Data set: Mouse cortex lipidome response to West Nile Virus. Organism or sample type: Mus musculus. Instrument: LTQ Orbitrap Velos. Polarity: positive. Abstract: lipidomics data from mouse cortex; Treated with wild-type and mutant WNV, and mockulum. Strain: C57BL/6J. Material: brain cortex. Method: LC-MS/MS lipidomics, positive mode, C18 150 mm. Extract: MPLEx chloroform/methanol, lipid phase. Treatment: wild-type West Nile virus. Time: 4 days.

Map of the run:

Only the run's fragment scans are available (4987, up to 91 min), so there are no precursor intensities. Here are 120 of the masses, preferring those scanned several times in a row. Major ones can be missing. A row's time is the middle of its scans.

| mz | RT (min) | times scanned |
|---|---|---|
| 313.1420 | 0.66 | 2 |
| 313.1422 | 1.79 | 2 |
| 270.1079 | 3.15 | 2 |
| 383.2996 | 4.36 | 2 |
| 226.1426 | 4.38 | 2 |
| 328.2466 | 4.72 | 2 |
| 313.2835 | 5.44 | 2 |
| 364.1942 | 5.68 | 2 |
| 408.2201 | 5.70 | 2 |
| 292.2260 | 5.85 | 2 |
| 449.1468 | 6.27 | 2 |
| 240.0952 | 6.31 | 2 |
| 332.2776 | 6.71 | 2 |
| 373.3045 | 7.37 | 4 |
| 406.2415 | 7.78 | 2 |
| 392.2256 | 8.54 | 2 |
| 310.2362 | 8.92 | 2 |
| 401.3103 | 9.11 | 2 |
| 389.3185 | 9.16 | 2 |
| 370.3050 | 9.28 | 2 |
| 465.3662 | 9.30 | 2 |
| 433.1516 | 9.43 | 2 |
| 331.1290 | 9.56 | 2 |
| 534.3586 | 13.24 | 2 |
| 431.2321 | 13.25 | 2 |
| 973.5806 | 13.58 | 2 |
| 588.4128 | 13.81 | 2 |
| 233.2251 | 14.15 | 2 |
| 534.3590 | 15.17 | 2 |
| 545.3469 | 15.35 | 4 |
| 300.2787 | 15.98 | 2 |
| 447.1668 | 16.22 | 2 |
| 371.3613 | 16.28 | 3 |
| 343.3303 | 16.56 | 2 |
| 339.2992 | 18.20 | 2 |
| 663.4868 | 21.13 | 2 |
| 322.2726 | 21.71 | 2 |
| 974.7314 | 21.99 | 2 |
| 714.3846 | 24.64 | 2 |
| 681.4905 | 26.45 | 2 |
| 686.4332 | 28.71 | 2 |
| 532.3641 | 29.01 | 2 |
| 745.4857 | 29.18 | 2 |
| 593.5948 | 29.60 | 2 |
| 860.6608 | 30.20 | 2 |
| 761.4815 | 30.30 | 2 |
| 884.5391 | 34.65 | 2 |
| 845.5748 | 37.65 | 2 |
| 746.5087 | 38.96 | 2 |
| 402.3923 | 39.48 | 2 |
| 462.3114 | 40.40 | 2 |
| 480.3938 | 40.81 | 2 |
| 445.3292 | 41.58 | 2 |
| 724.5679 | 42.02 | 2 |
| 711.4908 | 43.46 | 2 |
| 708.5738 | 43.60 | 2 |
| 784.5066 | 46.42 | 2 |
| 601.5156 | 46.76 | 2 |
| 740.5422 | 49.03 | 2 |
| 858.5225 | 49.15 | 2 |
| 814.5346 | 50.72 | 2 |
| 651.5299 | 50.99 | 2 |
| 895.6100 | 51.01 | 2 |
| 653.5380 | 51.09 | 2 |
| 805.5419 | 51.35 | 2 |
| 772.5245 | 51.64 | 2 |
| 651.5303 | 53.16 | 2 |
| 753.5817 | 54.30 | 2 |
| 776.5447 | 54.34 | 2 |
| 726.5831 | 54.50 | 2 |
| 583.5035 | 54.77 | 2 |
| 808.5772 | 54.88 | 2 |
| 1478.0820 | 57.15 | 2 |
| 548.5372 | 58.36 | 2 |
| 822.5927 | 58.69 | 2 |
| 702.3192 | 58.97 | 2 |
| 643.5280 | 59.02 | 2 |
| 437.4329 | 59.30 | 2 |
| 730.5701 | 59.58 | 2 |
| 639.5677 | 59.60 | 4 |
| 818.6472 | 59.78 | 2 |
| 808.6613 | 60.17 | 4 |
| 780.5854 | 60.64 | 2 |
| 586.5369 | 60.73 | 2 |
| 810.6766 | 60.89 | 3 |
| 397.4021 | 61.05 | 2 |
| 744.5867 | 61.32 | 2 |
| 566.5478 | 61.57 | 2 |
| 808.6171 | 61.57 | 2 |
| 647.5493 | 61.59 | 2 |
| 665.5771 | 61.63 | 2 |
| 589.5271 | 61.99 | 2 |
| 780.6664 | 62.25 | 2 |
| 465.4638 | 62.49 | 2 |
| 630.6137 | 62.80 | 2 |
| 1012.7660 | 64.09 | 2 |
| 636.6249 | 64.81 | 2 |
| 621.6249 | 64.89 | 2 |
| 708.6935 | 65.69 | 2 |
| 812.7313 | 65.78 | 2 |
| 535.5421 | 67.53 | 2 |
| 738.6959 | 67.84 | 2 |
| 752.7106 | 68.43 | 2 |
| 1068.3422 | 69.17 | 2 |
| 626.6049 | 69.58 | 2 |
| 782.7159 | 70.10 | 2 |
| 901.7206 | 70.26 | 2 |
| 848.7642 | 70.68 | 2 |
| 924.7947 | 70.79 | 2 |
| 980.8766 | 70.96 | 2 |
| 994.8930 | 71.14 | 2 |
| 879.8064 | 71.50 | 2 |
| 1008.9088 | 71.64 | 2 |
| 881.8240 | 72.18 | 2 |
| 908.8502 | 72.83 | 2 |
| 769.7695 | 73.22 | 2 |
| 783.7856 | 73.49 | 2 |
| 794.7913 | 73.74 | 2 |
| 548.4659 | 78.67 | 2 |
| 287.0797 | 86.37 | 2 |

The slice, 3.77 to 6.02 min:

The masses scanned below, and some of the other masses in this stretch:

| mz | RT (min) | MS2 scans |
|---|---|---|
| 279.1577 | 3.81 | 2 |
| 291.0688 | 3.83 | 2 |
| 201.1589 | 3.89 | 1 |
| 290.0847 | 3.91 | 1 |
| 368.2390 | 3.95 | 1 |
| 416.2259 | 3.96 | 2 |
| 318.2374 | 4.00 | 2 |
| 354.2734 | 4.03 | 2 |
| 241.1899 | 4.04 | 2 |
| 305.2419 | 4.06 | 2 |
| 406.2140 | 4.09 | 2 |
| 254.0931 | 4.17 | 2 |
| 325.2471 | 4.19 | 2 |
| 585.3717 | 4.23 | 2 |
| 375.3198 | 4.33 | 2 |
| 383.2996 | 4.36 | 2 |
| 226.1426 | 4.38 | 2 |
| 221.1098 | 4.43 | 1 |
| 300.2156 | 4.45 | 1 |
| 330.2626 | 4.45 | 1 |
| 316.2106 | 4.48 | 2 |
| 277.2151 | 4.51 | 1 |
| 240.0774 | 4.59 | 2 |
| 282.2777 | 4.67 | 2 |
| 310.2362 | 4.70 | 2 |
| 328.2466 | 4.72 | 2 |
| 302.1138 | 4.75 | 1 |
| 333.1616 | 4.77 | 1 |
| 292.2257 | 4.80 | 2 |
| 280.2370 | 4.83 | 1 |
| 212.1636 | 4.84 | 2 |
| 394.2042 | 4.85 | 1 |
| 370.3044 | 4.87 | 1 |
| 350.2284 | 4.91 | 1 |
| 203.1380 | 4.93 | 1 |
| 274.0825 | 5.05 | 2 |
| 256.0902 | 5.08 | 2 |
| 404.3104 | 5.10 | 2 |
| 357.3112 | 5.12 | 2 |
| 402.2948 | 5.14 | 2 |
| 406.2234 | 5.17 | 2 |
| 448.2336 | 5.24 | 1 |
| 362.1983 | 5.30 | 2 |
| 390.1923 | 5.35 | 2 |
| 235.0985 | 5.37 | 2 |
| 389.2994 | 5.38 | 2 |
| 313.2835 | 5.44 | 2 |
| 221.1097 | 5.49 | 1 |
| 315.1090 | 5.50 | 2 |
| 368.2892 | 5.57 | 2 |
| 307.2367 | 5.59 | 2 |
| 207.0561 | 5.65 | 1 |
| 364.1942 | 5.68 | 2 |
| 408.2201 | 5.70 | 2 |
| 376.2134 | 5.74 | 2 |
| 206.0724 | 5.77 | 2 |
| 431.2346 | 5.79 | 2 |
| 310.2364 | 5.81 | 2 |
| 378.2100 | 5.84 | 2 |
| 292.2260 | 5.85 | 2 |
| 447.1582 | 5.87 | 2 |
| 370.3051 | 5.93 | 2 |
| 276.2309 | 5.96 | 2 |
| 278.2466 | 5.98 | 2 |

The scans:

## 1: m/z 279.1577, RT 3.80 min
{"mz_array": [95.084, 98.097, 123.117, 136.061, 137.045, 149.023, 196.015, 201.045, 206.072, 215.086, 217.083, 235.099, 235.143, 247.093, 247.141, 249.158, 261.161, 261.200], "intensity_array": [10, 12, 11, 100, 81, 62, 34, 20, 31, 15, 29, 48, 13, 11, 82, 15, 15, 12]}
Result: Ion formula probably C16H23O4+. This scan alone may not settle the call.

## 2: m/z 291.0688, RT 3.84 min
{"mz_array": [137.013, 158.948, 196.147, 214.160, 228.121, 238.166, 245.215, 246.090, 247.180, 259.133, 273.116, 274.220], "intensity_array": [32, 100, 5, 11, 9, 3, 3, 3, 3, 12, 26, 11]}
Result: Ion formula probably C10H12N4NaO5+. This scan alone may not settle the call. Some main peaks are unassigned, so the spectrum may be mixed.

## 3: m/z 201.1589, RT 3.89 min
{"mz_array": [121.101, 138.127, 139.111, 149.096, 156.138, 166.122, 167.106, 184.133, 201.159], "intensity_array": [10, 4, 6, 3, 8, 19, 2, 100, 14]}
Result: Tentatively decanediamide, NC(=O)CCCCCCCCC(N)=O or a related isomer (C10H20N2O2, [M+H]+). Confidence 0.50. Class: Fatty Acyls.
Assigned peaks:
- 201.159 C10H21N2O2+ precursor
- 184.133 C10H18NO2+ loss of NH3
- 166.122 C10H16NO+ loss of H2O + NH3
- 156.138 C9H18NO+ loss of CH3NO
- 139.111 C9H15O+ loss of CH6N2O
- 121.101 C9H13+
Ranked candidates for C10H20N2O2 [M+H]+:
- decanediamide, NC(=O)CCCCCCCCC(N)=O, p=37%
- 2-methylnonanediamide, CC(CCCCCCC(N)=O)C(N)=O, p=3%
- something else, p=60%

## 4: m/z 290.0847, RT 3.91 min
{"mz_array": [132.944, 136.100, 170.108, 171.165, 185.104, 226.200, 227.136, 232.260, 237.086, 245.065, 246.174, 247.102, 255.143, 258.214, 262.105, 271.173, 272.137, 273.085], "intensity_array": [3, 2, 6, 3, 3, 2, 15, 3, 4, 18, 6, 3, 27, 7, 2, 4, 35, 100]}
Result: Ion formula probably C10H13N5NaO4+. Another ion of the same compound would help confirm this.

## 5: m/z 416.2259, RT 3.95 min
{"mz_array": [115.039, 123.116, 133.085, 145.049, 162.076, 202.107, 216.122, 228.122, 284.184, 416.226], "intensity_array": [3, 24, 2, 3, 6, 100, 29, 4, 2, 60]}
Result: Likely formula C20H33NO8 ([M+H]+, ion C20H34NO8+). Confidence 0.93.
Assigned peaks:
- 416.226 C20H34NO8+ precursor
- 228.122 C11H18NO4+
- 216.122 C10H18NO4+
- 202.107 C9H16NO4+
- 162.076 C6H12NO4+
- 123.116 C9H15+
Ranked candidates for C20H33NO8 [M+H]+:
- COC(=O)CCC(=O)OC1CC(C)(C)N(CCOC(=O)CCC(=O)O)C(C)(C)C1 (in silico), p=21%
- something else, p=79%

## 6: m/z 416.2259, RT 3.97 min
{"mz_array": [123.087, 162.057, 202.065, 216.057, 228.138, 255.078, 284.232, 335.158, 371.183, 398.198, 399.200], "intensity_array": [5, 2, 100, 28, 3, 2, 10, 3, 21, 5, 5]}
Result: Likely formula C20H33NO8 ([M+H]+, ion C20H34NO8+). This scan alone may not settle the call. Confidence 0.88.
Assigned peaks:
- 399.200 C20H31O8+ loss of NH3
- 202.065 C15H8N+
Ranked candidates for C20H33NO8 [M+H]+:
- COC(=O)CCC(=O)OC1CC(C)(C)N(CCOC(=O)CCC(=O)O)C(C)(C)C1 (in silico), p=17%
- something else, p=83%

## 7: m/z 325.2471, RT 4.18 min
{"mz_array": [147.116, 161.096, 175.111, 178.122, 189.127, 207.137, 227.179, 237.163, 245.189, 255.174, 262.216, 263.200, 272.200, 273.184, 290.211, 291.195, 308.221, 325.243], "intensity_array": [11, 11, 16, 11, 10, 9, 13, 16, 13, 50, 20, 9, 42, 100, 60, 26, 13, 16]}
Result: Formula candidates: C18H33N2O3+, score 0.76. The first would be C18H32N2O3 as [M+H]+. Assuming C18H33N2O3+: fragments: 308.221 C18H30NO3+, 290.211 C18H28NO2+, 272.200 C18H26NO+, 263.200 C17H27O2+, 262.216 C17H28NO+, 245.189 C17H25O+, 227.179 C17H23+, 207.137 C13H19O2+, 178.122 C11H16NO+, 175.111 C12H15O+, 161.096 C11H13O+, 147.116 C11H15+. Losses from the precursor: NH3 to 308.221, H2O + NH3 to 290.211.

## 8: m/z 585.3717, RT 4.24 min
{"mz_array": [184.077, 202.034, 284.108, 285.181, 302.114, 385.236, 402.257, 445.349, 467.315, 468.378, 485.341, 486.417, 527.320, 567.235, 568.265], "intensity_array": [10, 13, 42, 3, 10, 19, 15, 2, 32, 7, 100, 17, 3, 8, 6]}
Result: Ion formula probably C30H53N2O9+. This scan alone may not settle the call. Confidence 0.73.
Assigned peaks:
- 485.341 C22H49N2O9+
- 202.034 C7H8NO6+

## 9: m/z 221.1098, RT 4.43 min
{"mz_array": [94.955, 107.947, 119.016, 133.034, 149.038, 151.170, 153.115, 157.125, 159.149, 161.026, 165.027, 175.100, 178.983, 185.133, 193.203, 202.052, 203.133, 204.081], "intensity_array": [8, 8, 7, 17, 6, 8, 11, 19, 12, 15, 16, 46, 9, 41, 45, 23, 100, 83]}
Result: Losses from the precursor: HCl to 185.133.

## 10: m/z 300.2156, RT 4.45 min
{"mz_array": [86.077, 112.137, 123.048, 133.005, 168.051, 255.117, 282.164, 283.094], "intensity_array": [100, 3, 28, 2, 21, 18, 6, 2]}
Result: Ion formula probably C16H30NO4+. This scan alone may not settle the call. Some main peaks are unassigned, so the spectrum may be mixed.

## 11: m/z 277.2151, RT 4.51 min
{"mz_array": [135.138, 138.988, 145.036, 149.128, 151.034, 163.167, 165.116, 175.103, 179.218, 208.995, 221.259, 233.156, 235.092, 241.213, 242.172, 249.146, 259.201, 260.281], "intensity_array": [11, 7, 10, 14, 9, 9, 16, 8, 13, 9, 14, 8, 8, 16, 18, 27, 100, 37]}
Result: Ion formula C18H29O2+; adduct and structure open. This scan alone may not settle the call. Some main peaks are unassigned, so the spectrum may be mixed.

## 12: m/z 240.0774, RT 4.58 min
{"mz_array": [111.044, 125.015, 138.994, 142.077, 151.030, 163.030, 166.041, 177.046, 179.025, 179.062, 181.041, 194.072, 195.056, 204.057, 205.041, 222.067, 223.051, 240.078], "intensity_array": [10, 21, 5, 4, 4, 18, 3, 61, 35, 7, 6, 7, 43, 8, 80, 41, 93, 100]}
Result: [M+H]+ of C12H14ClNO2, probably Hydroxynorketamine, NC1(c2ccccc2Cl)CCCC(O)C1=O. Confidence 0.72.
Assigned peaks:
- 240.078 C12H15ClNO2+ precursor
- 223.051 C12H12ClO2+ loss of NH3
- 222.067 C12H13ClNO+ loss of H2O
- 205.041 C12H10ClO+ loss of H2O + NH3
- 204.057 C12H11ClN+ loss of 2 H2O
- 195.056 C11H12ClO+ loss of CH3NO
- 194.072 C11H13ClN+ loss of CH2O2
- 181.041 C10H10ClO+ loss of C2H5NO
- 179.062 C11H12Cl+ loss of CH3NO2
- 179.025 C10H8ClO+ loss of C2H7NO
- 177.046 C11H10Cl+ loss of CH5NO2
- 163.030 C10H8Cl+ loss of C2H7NO2
- 151.030 C9H8Cl+ loss of C3H7NO2
- 138.994 C7H4ClO+
- 125.015 C7H6Cl+ chlorobenzyl
- 111.044 C6H7O2+
Ranked candidates for C12H14ClNO2 [M+H]+:
- Hydroxynorketamine, NC1(c2ccccc2Cl)CCCC(O)C1=O, p=72%
- 2-amino-2-(2-chlorophenyl)-5-hydroxycyclohexan-1-one, NC1(c2ccccc2Cl)CCC(O)CC1=O, p=5%
- something else, p=23%

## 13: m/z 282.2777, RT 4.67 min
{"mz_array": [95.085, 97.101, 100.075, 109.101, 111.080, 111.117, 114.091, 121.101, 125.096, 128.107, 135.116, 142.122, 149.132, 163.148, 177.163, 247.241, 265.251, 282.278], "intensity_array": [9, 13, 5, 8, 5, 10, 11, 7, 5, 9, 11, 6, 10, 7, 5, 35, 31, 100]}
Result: Tentatively the lipid FA 18:1 amide (C18H35NO, [M+H]+). Confidence 0.53.
Assigned peaks:
- 282.278 C18H36NO+ precursor
- 265.251 C18H33O+ loss of NH3
- 247.241 C18H31+ loss of H2O + NH3
- 149.132 C11H17+
- 142.122 C8H16NO+
- 135.116 C10H15+
- 128.107 C7H14NO+
- 125.096 C8H13O+
- 121.101 C9H13+
- 114.091 C6H12NO+
- 111.117 C8H15+
- 111.080 C7H11O+
- 109.101 C8H13+
- 100.075 C5H10NO+
- 97.101 C7H13+
- 95.085 C7H11+

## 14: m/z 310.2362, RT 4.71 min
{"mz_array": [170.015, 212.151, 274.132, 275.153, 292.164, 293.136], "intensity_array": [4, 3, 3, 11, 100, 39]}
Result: Ion formula C18H32NO3+; adduct and structure open. This scan alone may not settle the call. Some main peaks are unassigned, so the spectrum may be mixed.

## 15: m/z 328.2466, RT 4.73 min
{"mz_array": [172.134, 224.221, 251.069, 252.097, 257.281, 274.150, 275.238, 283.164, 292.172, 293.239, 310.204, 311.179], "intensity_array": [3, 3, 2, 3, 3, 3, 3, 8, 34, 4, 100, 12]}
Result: Ion formula C18H34NO4+; adduct and structure open. This scan alone may not settle the call. Some main peaks are unassigned, so the spectrum may be mixed.

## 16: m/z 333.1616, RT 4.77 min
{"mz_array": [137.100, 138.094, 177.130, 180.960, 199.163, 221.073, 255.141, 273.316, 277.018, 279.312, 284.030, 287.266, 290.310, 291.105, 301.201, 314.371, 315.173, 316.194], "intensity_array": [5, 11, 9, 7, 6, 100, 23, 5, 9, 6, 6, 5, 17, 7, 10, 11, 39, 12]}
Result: Ion formula probably C18H25N2O2S+. Confidence 0.53.
Assigned peaks:
- 255.141 C14H23O2S+ loss of C4H2N2
- 221.073 C11H13N2OS+

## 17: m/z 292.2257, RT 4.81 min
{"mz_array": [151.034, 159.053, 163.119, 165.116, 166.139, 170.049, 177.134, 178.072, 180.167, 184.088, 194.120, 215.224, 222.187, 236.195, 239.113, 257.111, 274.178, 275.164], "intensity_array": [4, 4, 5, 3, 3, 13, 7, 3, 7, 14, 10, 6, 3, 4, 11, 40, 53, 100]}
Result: Ion formula probably C18H30NO2+. Some main peaks are unassigned, so the spectrum may be mixed.

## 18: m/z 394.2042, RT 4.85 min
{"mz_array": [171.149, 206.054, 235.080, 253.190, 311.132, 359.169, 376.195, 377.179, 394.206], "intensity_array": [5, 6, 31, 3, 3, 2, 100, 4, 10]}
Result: Losses from the precursor: H2O to 376.195.

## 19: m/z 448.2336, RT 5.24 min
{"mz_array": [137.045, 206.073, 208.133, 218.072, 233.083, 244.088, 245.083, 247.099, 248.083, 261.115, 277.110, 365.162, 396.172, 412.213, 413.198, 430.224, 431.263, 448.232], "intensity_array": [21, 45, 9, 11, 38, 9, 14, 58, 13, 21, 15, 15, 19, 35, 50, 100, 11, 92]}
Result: Formula candidates: C21H38NO7S+, score 0.45. Losses from the precursor: H2O to 430.224, H2O + NH3 to 413.198, 2 H2O to 412.213. Small ions: 137.045 C5H5N4O+.

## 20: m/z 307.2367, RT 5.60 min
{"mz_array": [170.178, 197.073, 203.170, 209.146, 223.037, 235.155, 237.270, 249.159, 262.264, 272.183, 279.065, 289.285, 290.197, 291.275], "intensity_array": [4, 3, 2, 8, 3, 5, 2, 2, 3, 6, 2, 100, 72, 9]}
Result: Ion formula C18H31N2O2+; adduct and structure open. This scan alone may not settle the call. Some main peaks are unassigned, so the spectrum may be mixed.

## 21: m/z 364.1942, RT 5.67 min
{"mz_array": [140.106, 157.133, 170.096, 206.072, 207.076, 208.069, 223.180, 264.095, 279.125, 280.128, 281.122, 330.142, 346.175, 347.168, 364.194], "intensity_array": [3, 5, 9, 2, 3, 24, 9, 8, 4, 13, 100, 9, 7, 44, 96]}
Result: Losses from the precursor: NH3 to 347.168. Small ions: 170.096 C12H12N+.

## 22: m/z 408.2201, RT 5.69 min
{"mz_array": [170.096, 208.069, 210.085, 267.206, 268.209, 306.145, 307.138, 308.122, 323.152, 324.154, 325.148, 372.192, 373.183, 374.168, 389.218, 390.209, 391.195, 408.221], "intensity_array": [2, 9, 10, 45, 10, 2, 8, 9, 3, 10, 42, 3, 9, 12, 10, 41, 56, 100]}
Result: Losses from the precursor: NH3 to 391.195, H2O to 390.209.

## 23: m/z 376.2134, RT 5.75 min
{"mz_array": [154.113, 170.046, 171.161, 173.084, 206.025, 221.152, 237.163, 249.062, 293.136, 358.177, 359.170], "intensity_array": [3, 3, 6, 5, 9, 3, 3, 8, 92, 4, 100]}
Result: Ion formula probably C21H31ClN3O+. This scan alone may not settle the call. Some main peaks are unassigned, so the spectrum may be mixed.

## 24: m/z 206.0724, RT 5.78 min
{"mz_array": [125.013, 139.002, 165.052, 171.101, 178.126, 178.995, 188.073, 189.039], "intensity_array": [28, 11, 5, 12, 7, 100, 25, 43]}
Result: Ion formula C12H13ClN+; adduct and structure open. This scan alone may not settle the call. Some main peaks are unassigned, so the spectrum may be mixed.

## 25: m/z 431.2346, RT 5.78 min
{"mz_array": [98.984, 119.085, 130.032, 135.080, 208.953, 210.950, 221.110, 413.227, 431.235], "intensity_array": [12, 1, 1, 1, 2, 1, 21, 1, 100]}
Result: No confident match or formula.

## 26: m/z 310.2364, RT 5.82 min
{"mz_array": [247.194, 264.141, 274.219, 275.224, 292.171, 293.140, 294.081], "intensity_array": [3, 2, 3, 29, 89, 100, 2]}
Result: Ion formula C18H32NO3+; adduct and structure open. This scan alone may not settle the call. Some main peaks are unassigned, so the spectrum may be mixed.

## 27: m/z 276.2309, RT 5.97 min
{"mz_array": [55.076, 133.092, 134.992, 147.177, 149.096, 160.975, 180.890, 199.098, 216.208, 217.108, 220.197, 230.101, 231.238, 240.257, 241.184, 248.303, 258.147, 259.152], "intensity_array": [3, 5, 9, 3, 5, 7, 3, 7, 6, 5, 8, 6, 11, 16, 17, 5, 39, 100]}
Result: Ion formula C18H30NO+; adduct and structure open. This scan alone may not settle the call. Some main peaks are unassigned, so the spectrum may be mixed.

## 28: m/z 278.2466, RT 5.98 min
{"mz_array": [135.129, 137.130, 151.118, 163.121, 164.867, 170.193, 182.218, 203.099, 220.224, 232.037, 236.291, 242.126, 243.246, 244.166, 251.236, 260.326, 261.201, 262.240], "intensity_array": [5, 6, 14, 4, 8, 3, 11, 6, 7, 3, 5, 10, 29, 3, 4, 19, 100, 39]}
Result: Ion formula C18H32NO+; adduct and structure open. This scan alone may not settle the call. Some main peaks are unassigned, so the spectrum may be mixed.

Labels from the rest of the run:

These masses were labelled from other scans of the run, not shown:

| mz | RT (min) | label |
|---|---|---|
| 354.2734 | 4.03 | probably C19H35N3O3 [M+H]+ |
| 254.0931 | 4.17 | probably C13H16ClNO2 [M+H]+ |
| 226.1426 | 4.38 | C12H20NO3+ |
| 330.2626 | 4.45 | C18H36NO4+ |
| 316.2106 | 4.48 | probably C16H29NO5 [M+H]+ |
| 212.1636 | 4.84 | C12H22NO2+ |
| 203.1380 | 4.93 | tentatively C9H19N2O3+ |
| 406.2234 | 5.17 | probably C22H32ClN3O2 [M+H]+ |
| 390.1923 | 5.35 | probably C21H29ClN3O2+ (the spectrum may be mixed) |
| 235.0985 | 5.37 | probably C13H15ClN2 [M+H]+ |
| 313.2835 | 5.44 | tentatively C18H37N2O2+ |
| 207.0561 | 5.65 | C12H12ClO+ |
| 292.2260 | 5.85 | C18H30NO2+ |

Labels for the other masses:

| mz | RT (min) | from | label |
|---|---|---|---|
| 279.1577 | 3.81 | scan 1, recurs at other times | tentatively C16H23O4+ (perhaps background, or a peak's tail) |
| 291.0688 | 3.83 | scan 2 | tentatively C10H12N4NaO5+ (the spectrum may be mixed) |
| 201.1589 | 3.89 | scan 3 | tentatively decanediamide or an isomer, C10H20N2O2 [M+H]+ |
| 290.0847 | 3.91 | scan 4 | tentatively C10H13N5NaO4+ |
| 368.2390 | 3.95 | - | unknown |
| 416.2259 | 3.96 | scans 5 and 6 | probably C20H33NO8 [M+H]+ |
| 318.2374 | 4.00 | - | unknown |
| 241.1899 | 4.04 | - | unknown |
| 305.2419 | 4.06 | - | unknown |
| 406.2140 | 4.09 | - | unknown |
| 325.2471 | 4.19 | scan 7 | unknown |
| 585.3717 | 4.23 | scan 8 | tentatively C30H53N2O9+ |
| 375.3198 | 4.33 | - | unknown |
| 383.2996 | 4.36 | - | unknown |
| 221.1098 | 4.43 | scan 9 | unknown |
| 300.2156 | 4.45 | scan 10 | tentatively C16H30NO4+ (the spectrum may be mixed) |
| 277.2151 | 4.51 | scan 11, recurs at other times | probably C18H29O2+ (the spectrum may be mixed) (perhaps background, or a peak's tail) |
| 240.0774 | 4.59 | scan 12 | likely Hydroxynorketamine, C12H14ClNO2 [M+H]+ |
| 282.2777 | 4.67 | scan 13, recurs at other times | tentatively FA 18:1 amide, C18H35NO [M+H]+, usually a lab contaminant (perhaps background, or a peak's tail) |
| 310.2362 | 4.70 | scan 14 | probably C18H32NO3+ (the spectrum may be mixed) |
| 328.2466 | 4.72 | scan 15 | probably C18H34NO4+ (the spectrum may be mixed) |
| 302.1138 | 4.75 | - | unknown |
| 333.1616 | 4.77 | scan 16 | tentatively C18H25N2O2S+ |
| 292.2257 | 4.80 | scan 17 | tentatively C18H30NO2+ (the spectrum may be mixed) |
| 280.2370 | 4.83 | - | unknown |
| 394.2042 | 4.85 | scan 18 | unknown |
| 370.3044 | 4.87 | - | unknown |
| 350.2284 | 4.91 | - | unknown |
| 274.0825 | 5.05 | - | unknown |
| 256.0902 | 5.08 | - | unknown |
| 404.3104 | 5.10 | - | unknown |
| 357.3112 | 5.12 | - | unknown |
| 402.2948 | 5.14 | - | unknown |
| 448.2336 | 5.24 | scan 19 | unknown |
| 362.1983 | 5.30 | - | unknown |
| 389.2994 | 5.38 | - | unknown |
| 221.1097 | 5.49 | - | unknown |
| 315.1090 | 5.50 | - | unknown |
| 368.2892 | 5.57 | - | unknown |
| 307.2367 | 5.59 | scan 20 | probably C18H31N2O2+ (the spectrum may be mixed) |
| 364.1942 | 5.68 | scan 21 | unknown |
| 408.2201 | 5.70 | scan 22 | unknown |
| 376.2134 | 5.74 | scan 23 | tentatively C21H31ClN3O+ (the spectrum may be mixed) |
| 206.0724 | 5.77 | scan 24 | probably C12H13ClN+ (the spectrum may be mixed) |
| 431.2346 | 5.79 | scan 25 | unknown |
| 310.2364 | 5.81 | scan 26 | probably C18H32NO3+ (the spectrum may be mixed) |
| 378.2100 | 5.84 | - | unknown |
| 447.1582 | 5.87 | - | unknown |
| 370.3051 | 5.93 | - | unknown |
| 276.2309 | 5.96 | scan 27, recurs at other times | probably C18H30NO+ (the spectrum may be mixed) (perhaps background, or a peak's tail) |
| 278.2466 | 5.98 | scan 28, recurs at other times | probably C18H32NO+ (the spectrum may be mixed) (perhaps background, or a peak's tail) |